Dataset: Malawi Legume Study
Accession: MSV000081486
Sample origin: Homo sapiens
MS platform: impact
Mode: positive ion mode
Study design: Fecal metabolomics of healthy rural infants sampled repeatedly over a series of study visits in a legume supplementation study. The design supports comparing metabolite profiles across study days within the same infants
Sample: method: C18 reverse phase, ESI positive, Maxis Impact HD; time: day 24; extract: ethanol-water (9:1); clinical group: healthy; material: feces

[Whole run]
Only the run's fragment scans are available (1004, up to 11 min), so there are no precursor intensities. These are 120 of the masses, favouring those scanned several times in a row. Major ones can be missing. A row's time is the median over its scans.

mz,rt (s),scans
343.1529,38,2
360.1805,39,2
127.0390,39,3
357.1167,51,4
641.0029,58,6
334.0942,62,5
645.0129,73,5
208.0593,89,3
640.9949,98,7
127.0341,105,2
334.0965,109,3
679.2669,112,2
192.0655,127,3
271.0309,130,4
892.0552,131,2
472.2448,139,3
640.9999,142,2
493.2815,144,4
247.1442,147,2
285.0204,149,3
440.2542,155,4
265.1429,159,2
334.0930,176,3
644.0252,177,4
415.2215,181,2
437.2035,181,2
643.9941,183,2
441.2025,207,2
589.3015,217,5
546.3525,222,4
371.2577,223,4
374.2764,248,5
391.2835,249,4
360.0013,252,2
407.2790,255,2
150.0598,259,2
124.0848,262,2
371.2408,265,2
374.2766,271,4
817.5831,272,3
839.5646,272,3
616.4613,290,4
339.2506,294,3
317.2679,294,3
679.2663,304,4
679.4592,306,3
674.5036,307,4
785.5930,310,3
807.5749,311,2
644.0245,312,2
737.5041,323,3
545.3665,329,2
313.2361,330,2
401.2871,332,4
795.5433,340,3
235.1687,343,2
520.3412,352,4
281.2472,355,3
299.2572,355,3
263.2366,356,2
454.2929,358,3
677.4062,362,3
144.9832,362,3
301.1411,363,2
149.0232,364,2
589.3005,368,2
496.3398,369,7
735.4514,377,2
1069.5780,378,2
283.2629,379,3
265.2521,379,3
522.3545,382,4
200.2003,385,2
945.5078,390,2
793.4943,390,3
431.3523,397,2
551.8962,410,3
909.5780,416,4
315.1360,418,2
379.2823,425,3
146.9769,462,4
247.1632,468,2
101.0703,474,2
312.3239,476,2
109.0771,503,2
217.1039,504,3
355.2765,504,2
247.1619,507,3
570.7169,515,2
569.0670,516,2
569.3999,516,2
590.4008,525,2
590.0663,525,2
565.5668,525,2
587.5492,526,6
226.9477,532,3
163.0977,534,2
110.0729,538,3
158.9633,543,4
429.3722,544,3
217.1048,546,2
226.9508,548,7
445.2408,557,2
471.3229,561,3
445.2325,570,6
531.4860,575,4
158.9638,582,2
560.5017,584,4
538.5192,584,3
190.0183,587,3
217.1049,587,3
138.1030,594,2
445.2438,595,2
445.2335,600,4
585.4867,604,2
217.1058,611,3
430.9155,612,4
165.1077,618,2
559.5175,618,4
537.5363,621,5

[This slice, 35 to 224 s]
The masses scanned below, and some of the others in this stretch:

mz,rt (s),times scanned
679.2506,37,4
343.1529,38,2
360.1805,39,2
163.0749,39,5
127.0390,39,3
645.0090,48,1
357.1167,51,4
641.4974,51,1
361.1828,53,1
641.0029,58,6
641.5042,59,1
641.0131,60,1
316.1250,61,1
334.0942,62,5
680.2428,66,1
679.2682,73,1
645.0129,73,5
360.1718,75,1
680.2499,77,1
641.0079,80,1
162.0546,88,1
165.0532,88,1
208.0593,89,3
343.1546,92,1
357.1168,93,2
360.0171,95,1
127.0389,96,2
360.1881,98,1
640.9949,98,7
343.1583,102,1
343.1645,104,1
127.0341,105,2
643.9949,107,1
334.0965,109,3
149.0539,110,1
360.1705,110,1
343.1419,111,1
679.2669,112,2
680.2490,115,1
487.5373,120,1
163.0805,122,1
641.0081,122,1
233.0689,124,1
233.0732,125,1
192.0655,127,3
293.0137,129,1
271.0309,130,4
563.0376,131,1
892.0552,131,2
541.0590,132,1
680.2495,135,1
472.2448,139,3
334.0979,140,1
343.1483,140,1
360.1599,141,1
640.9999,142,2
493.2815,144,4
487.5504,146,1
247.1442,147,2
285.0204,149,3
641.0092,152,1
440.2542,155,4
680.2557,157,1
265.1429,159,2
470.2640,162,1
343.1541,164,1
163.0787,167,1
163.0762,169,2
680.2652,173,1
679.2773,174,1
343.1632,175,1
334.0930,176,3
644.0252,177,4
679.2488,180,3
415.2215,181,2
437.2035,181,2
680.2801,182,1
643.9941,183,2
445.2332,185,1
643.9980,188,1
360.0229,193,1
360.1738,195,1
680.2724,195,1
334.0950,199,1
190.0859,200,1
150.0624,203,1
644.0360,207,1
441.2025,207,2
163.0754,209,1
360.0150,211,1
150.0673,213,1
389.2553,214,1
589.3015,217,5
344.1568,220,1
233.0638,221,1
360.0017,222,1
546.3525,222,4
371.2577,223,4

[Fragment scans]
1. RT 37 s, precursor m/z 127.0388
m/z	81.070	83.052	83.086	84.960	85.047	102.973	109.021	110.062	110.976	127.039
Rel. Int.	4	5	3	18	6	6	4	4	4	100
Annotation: Not annotated.

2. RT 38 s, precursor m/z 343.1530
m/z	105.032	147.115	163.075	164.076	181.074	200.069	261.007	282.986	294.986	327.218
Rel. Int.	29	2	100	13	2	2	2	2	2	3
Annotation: Tentatively Di(propylene glycol) dibenzoate, CC(COCC(C)OC(=O)c1ccccc1)OC(=O)c1ccccc1 or a related isomer (C20H22O5, [M+H]+). A better scan would help confirm this. Estimated probability 0.67.
Assigned peaks: 163.075 C10H11O2+
Structure candidates for C20H22O5 [M+H]+, most likely first: Di(propylene glycol) dibenzoate, CC(COCC(C)OC(=O)c1ccccc1)OC(=O)c1ccccc1 0.42; 2-(2-benzoyloxypropoxy)propyl benzoate, CC(COC(=O)c1ccccc1)OCC(C)OC(=O)c1ccccc1 0.07; 3-(3-benzoyloxypropoxy)propyl benzoate, O=C(OCCCOCCCOC(=O)c1ccccc1)c1ccccc1 0.05; other 0.46

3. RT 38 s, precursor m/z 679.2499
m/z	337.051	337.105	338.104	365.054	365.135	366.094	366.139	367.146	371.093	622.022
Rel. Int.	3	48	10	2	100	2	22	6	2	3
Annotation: Not annotated.

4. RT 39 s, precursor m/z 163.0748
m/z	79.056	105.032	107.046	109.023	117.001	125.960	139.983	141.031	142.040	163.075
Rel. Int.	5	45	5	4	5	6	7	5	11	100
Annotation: Ion formula probably C10H11O2+. A better scan would help confirm this.

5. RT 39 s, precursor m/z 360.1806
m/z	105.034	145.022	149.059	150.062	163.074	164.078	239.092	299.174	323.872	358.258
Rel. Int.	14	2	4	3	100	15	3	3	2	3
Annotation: Elutes with scan 2, and the two masses fit one molecule, C20H22O5, as [M+H]+ there and [M+NH4]+ here. That would make the ion C20H26NO5+.
Assigned peaks: 163.074 C10H11O2+; 149.059 C9H9O2+; 105.034 C7H5O+

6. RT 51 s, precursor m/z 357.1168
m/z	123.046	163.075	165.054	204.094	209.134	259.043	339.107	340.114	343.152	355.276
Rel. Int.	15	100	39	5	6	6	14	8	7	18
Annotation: Likely formula C16H20O9 ([M+H]+, ion C16H21O9+). A better scan would help confirm this. Estimated probability 0.71.
Assigned peaks: 339.107 C16H19O8+ (loss of H2O); 259.043 C10H11O8+ (loss of C6H10O); 165.054 C9H9O3+; 163.075 C10H11O2+
Structure candidates for C16H20O9 [M+H]+, most likely first: O=C(CCc1ccc(O)c(O)c1)OC1CC(O)(C(=O)O)CC(O)C1O 0.15; other 0.85

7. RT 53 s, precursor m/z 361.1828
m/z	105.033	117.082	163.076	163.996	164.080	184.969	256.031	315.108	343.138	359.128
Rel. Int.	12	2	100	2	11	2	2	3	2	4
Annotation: Ion formula probably C20H26NO5+. The selected precursor is its M+1 isotope peak. Estimated probability 0.69.

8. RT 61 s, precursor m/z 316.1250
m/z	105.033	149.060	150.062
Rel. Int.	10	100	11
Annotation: Ion formula probably C18H19O5+. The selected precursor is its M+1 isotope peak. Estimated probability 0.61.

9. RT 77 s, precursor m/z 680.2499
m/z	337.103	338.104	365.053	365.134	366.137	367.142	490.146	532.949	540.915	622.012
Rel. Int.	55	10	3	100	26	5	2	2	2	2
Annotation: Formula candidates: C39H38NO10+ 0.15.

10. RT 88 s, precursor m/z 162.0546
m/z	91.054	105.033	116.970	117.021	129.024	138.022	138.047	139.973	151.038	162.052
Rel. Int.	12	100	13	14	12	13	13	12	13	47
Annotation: Likely formula C9H7NO2 ([M+H]+, ion C9H8NO2+). Estimated probability 0.78.
Assigned peaks: 105.033 C7H5O+ (loss of C2H3NO); 91.054 C7H7+ (loss of C2HNO2)
Structure candidates, most likely first: 2-phenyloxazol-5(4H)-one, O=C1CN=C(c2ccccc2)O1 as [M+H]+ 0.08; 5-phenyl-5H-1,3-oxazol-2-one, O=C1N=CC(c2ccccc2)O1 as [M+H]+ 0.07; Hippuric acid, O=C(O)CNC(=O)c1ccccc1 as [M+H-H2O]+ 0.06; other 0.79

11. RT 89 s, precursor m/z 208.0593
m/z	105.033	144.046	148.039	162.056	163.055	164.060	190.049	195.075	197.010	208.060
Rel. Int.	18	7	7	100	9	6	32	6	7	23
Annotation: Likely formula C10H9NO4 ([M+H]+, ion C10H10NO4+). A better scan would help confirm this. Estimated probability 0.75.
Assigned peaks: 208.060 C10H10NO4+ (precursor); 190.049 C10H8NO3+ (loss of H2O); 162.056 C9H8NO2+ (loss of CH2O2); 148.039 C8H6NO2+ (loss of C2H4O2); 105.033 C7H5O+

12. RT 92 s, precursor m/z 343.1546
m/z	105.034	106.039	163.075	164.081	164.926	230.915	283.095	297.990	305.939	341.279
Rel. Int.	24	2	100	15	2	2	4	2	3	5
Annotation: [M+H]+ of C20H22O5; best candidate, uncertain: Di(propylene glycol) dibenzoate, CC(COCC(C)OC(=O)c1ccccc1)OC(=O)c1ccccc1. A better scan would help confirm this. Estimated probability 0.56.
Assigned peaks: 163.075 C10H11O2+; 105.034 C7H5O+
Structure candidates for C20H22O5 [M+H]+, most likely first: Di(propylene glycol) dibenzoate, CC(COCC(C)OC(=O)c1ccccc1)OC(=O)c1ccccc1 0.56; 2-(2-benzoyloxypropoxy)propyl benzoate, CC(COC(=O)c1ccccc1)OCC(C)OC(=O)c1ccccc1 0.04; 3-(2-benzoyloxypropoxy)propyl benzoate, CC(COCCCOC(=O)c1ccccc1)OC(=O)c1ccccc1 0.03; other 0.37

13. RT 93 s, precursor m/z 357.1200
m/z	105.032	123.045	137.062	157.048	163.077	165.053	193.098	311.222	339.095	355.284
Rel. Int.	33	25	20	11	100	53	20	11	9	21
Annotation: Ion formula probably C16H21O9+. A better scan would help confirm this. Some main peaks are unassigned, so the spectrum may be mixed.

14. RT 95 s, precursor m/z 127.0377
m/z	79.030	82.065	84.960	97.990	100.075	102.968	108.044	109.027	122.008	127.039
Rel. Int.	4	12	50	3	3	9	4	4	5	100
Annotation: Reads as inorganic or metal-containing ion. A better scan would help confirm this. Estimated probability 0.54.

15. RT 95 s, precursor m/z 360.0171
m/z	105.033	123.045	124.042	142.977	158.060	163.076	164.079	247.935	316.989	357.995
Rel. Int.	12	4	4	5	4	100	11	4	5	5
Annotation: No confident match or formula.

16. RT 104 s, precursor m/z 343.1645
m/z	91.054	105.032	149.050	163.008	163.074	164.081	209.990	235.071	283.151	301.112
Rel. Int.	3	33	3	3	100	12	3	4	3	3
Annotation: Formula candidates: C15H29NaO5P+ 0.08.

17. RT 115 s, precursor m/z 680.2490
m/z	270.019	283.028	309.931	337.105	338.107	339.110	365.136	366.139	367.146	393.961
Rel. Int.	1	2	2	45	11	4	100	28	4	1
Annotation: Formula candidates: C39H38NO10+ 0.24.

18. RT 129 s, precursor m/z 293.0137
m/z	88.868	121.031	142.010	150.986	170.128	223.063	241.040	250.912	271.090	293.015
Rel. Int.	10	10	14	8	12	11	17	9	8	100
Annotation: Ion formula probably C9H10N4NaO2S2+. A better scan would help confirm this.

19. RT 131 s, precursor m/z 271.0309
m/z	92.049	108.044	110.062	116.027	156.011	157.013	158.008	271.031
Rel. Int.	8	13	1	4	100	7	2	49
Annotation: [M+H]+ of sulfamethizole (C9H10N4O2S2); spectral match. Cc1nnc(NS(=O)(=O)c2ccc(N)cc2)s1.
Assigned peaks: 271.031 C9H11N4O2S2+ (precursor); 156.011 C6H6NO2S+; 116.027 C3H6N3S+; 108.044 C6H6NO+; 92.049 C6H6N+

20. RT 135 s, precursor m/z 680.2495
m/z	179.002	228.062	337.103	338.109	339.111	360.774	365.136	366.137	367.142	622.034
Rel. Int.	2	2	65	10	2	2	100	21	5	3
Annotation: Formula candidates: C39H38NO10+ 0.15.

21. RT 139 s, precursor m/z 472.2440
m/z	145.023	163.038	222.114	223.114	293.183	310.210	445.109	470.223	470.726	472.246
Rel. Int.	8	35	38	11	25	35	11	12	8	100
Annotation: Likely formula C25H33N3O6 ([M+H]+, ion C25H34N3O6+).

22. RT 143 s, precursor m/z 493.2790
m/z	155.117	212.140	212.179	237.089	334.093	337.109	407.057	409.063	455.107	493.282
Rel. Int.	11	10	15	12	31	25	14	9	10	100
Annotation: Ion formula probably C28H37N4O4+. A better scan would help confirm this.

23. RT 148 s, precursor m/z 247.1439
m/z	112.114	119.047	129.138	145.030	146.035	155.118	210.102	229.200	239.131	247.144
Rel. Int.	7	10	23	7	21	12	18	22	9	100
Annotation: Ion formula probably C14H19N2O2+. A better scan would help confirm this.

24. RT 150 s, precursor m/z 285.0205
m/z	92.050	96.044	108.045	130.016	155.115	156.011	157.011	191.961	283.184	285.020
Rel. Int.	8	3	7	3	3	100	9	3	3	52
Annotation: [M+H]+ of C10H9ClN4O2S, probably Sulfachloropyridazine, Nc1ccc(S(=O)(=O)Nc2ccc(Cl)nn2)cc1. Estimated probability 0.73. Class: Benzene and substituted derivatives.
Assigned peaks: 285.020 C10H10ClN4O2S+ (precursor); 156.011 C6H6NO2S+; 108.045 C6H6NO+; 92.050 C6H6N+
Structure candidates for C10H9ClN4O2S [M+H]+, most likely first: Sulfachloropyridazine, Nc1ccc(S(=O)(=O)Nc2ccc(Cl)nn2)cc1 0.73; Sulfaclozine, Nc1ccc(S(=O)(=O)Nc2cncc(Cl)n2)cc1 0.09; other 0.18

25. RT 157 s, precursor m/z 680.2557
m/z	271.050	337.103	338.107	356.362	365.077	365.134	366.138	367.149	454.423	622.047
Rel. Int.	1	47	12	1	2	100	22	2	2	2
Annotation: Formula candidates: C32H42NO15+ 0.28.

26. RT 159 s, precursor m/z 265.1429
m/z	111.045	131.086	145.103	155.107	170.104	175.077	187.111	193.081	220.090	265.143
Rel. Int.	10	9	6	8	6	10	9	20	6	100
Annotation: The ion is C15H21O4+.

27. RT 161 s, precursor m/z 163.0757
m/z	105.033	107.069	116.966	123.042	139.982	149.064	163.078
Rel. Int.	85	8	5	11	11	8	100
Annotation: Formula candidates: C10H11O2+ 0.61.

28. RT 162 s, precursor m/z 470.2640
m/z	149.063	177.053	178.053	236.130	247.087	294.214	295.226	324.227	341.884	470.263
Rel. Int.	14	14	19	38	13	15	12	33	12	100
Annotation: Ion formula probably C26H36N3O5+. A better scan would help confirm this. Estimated probability 0.81.
Assigned peaks: 470.263 C26H36N3O5+ (precursor); 324.227 C17H30N3O3+; 295.226 C18H31O3+; 247.087 C16H11N2O+; 236.130 C13H18NO3+

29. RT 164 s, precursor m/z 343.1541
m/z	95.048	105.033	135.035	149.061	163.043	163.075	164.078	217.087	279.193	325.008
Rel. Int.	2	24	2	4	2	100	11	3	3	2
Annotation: Tentatively Di(propylene glycol) dibenzoate, CC(COCC(C)OC(=O)c1ccccc1)OC(=O)c1ccccc1 or a related isomer (C20H22O5, [M+H]+). A better scan would help confirm this. Estimated probability 0.66.
Assigned peaks: 163.075 C10H11O2+; 105.033 C7H5O+
Structure candidates for C20H22O5 [M+H]+, most likely first: Di(propylene glycol) dibenzoate, CC(COCC(C)OC(=O)c1ccccc1)OC(=O)c1ccccc1 0.43; 2-(2-benzoyloxypropoxy)propyl benzoate, CC(COC(=O)c1ccccc1)OCC(C)OC(=O)c1ccccc1 0.07; 3-(3-benzoyloxypropoxy)propyl benzoate, O=C(OCCCOCCCOC(=O)c1ccccc1)c1ccccc1 0.05; other 0.45

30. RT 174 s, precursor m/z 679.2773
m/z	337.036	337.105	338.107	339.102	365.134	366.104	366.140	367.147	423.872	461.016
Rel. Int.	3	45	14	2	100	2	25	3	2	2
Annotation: Formula candidates: C37H43O12+ 0.30.

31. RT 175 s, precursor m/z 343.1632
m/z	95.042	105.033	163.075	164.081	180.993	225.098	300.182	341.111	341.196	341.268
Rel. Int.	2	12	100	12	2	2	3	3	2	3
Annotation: Likely formula C17H24N2O4 ([M+Na]+, ion C17H24N2NaO4+). This ion alone may not settle the call. Estimated probability 0.73.
Assigned peaks: 163.075 C10H11O2+; 105.033 C7H5O+

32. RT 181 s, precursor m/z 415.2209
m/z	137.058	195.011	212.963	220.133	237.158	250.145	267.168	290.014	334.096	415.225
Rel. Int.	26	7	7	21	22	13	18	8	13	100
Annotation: Ion formula probably C23H31N2O5+. A better scan would help confirm this.

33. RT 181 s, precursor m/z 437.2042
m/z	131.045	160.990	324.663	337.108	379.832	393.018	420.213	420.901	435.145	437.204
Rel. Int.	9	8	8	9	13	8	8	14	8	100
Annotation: Ion formula probably C23H30N2NaO5+. A better scan would help confirm this.

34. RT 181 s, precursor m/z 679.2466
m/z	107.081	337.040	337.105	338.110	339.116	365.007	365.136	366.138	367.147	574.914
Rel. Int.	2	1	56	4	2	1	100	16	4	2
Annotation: Not annotated.

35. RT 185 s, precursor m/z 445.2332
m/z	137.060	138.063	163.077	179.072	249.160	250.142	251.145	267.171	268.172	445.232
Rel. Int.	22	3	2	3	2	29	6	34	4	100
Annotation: [M+H]+ of C24H32N2O6; best candidate, uncertain: JBIR-94, COc1cc(CCC(=O)NCCCCNC(=O)CCc2ccc(O)c(OC)c2)ccc1O. Estimated probability 0.64.
Assigned peaks: 445.232 C24H33N2O6+ (precursor); 267.171 C14H23N2O3+; 249.160 C14H21N2O2+; 179.072 C10H11O3+; 137.060 C8H9O2+
Structure candidates for C24H32N2O6 [M+H]+, most likely first: JBIR-94, COc1cc(CCC(=O)NCCCCNC(=O)CCc2ccc(O)c(OC)c2)ccc1O 0.64; other 0.36

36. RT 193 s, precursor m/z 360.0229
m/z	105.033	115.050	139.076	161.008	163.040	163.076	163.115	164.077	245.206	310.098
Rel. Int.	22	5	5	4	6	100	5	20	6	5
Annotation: Ion formula probably C17H15BrNO3+. Estimated probability 0.58.
Assigned peaks: 163.076 C10H11O2+; 163.040 C9H7O3+; 139.076 C8H11O2+; 105.033 C7H5O+

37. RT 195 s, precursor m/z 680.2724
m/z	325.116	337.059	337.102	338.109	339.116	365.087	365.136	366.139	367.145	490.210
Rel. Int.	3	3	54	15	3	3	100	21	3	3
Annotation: Formula candidates: C36H42NO12+ 0.18.

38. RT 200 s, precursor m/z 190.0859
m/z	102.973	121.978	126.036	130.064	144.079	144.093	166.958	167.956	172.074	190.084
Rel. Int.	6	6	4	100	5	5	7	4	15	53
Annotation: Losses from the precursor: H2O to 172.074, C2H4O2 to 130.064. Formula candidates: C11H12NO2+ 0.74. The first would be C11H11NO2 as [M+H]+. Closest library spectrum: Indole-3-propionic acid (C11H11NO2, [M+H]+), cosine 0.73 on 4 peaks; too weak to name it.

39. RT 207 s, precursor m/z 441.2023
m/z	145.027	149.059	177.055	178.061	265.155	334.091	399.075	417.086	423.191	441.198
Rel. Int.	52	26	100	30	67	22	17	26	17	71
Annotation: Losses from the precursor: H2O to 423.191. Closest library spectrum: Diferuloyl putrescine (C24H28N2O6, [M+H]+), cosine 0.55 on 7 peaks; too weak to name it.

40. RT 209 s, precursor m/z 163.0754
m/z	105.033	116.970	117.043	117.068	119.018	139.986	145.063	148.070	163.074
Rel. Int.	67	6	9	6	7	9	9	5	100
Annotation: Formula candidates: C10H11O2+ 0.83.

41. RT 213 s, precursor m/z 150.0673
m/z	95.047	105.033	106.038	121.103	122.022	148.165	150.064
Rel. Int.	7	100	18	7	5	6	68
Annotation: Ion formula probably C7H8N3O+.

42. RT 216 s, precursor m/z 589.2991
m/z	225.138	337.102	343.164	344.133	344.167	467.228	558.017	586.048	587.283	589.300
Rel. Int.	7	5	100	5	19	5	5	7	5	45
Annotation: [M+H]+ of C33H40N4O6; best candidate, uncertain: C=CC1=C(C)C(CC2=NC(=Cc3[nH]c(CC4NC(=O)C(C)=C4CC)c(C)c3CCC(=O)O)C(CCC(=O)O)=C2C)NC1=O. A better scan would help confirm this. Estimated probability 0.54.
Assigned peaks: 589.300 C33H41N4O6+ (precursor); 467.228 C25H31N4O5+; 225.138 C15H17N2+
Structure candidates for C33H40N4O6 [M+H]+, most likely first: C=CC1=C(C)C(CC2=NC(=Cc3[nH]c(CC4NC(=O)C(C)=C4CC)c(C)c3CCC(=O)O)C(CCC(=O)O)=C2C)NC1=O 0.54; other 0.46

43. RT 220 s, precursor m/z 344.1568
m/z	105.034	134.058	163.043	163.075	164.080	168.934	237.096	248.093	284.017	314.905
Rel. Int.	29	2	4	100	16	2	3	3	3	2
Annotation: [M+H]+ of C20H22O5; best candidate, uncertain: Di(propylene glycol) dibenzoate, CC(COCC(C)OC(=O)c1ccccc1)OC(=O)c1ccccc1. The selected precursor is its M+1 isotope peak. Estimated probability 0.53.

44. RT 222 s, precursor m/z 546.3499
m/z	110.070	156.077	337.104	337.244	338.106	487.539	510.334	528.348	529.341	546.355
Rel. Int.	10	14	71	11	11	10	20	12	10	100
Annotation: Ion formula probably C30H48N3O6+. A better scan would help confirm this.

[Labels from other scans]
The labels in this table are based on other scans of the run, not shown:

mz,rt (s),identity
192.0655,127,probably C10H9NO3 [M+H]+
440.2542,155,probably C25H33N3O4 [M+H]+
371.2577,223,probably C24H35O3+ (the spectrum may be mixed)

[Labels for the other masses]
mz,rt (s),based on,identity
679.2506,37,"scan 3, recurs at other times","unassigned (perhaps background, or a peak's tail)"
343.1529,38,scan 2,"tentatively Di(propylene glycol) dibenzoate or an isomer, C20H22O5 [M+H]+, usually a lab contaminant"
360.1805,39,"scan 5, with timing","probably [M+NH4]+ of the molecule that gives 343.1529 (tentatively Di(propylene glycol) dibenzoate or an isomer), usually a lab contaminant"
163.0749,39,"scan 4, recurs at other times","tentatively C10H11O2+ (perhaps background, or a peak's tail)"
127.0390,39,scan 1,unassigned
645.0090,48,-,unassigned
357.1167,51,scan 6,probably C16H20O9 [M+H]+
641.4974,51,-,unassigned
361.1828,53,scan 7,perhaps an isotope peak of C20H26NO5+
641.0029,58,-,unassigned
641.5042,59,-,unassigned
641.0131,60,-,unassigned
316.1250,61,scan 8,perhaps an isotope peak of C18H19O5+
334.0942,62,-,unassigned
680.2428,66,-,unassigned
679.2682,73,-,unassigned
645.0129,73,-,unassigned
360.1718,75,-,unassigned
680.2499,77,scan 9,unassigned
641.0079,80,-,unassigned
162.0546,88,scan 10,probably C9H7NO2 [M+H]+
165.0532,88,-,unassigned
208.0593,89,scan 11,probably C10H9NO4 [M+H]+
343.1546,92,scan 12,"tentatively Di(propylene glycol) dibenzoate, C20H22O5 [M+H]+, usually a lab contaminant"
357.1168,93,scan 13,tentatively C16H21O9+ (the spectrum may be mixed)
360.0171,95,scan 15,unassigned
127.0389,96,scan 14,probably an inorganic or metal-containing ion
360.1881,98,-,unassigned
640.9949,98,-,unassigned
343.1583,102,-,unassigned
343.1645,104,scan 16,unassigned
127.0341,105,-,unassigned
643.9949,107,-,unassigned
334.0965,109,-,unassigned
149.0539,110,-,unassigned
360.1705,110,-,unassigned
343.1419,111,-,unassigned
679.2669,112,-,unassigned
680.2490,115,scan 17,unassigned
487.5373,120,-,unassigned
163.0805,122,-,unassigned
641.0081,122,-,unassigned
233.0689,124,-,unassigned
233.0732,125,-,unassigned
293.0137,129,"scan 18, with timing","probably [M+Na]+ of the molecule that gives 271.0309 (putatively sulfamethizole), often an added standard"
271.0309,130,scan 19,"putatively sulfamethizole, C9H10N4O2S2 [M+H]+, often an added standard"
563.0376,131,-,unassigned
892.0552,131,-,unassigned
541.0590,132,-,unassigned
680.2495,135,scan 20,unassigned
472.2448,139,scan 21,probably C25H33N3O6 [M+H]+
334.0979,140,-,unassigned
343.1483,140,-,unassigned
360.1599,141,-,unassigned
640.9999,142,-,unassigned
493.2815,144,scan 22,tentatively C28H37N4O4+
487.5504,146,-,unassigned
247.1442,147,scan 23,tentatively C14H19N2O2+
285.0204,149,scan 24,"likely Sulfachloropyridazine, C10H9ClN4O2S [M+H]+, often an added standard"
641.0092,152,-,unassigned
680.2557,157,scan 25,unassigned
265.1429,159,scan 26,probably C15H21O4+
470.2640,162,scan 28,tentatively C26H36N3O5+
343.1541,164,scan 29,"tentatively Di(propylene glycol) dibenzoate or an isomer, C20H22O5 [M+H]+, usually a lab contaminant"
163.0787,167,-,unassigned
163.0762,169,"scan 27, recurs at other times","unassigned (perhaps background, or a peak's tail)"
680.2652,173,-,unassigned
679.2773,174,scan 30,unassigned
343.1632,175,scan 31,probably C17H24N2O4 [M+Na]+
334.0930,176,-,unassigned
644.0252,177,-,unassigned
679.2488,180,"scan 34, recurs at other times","unassigned (perhaps background, or a peak's tail)"
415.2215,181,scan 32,tentatively C23H31N2O5+
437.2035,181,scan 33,tentatively C23H30N2NaO5+
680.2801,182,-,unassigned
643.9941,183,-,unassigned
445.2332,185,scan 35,"tentatively JBIR-94, C24H32N2O6 [M+H]+"
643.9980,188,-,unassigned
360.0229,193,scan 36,tentatively C17H15BrNO3+
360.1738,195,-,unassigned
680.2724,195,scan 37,unassigned
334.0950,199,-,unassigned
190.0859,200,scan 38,unassigned
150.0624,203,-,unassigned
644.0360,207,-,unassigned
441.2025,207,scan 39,unassigned
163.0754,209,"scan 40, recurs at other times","unassigned (perhaps background, or a peak's tail)"
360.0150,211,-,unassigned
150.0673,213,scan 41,tentatively C7H8N3O+
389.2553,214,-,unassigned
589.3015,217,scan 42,"tentatively C=CC1=C(C)C(CC2=NC(=Cc3[nH]c(CC4NC(=O)C(C)=C4CC)c(C)c3CCC(=O)O)C(CCC(=O)O)=C2C)NC1=O, C33H40N4O6 [M+H]+"
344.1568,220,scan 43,perhaps an isotope peak of C20H23O5+
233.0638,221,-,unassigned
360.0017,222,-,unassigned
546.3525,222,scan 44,tentatively C30H48N3O6+

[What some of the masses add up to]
- At 38 s, 2 masses probably come from one molecule, tentatively Di(propylene glycol) dibenzoate or an isomer (C20H22O5), usually a lab contaminant: 343.1529 [M+H]+ and 360.1805 [M+NH4]+.
- At 130 s, 2 masses probably come from one molecule, putatively sulfamethizole (C9H10N4O2S2), often an added standard: 271.0309 [M+H]+ and 293.0137 [M+Na]+.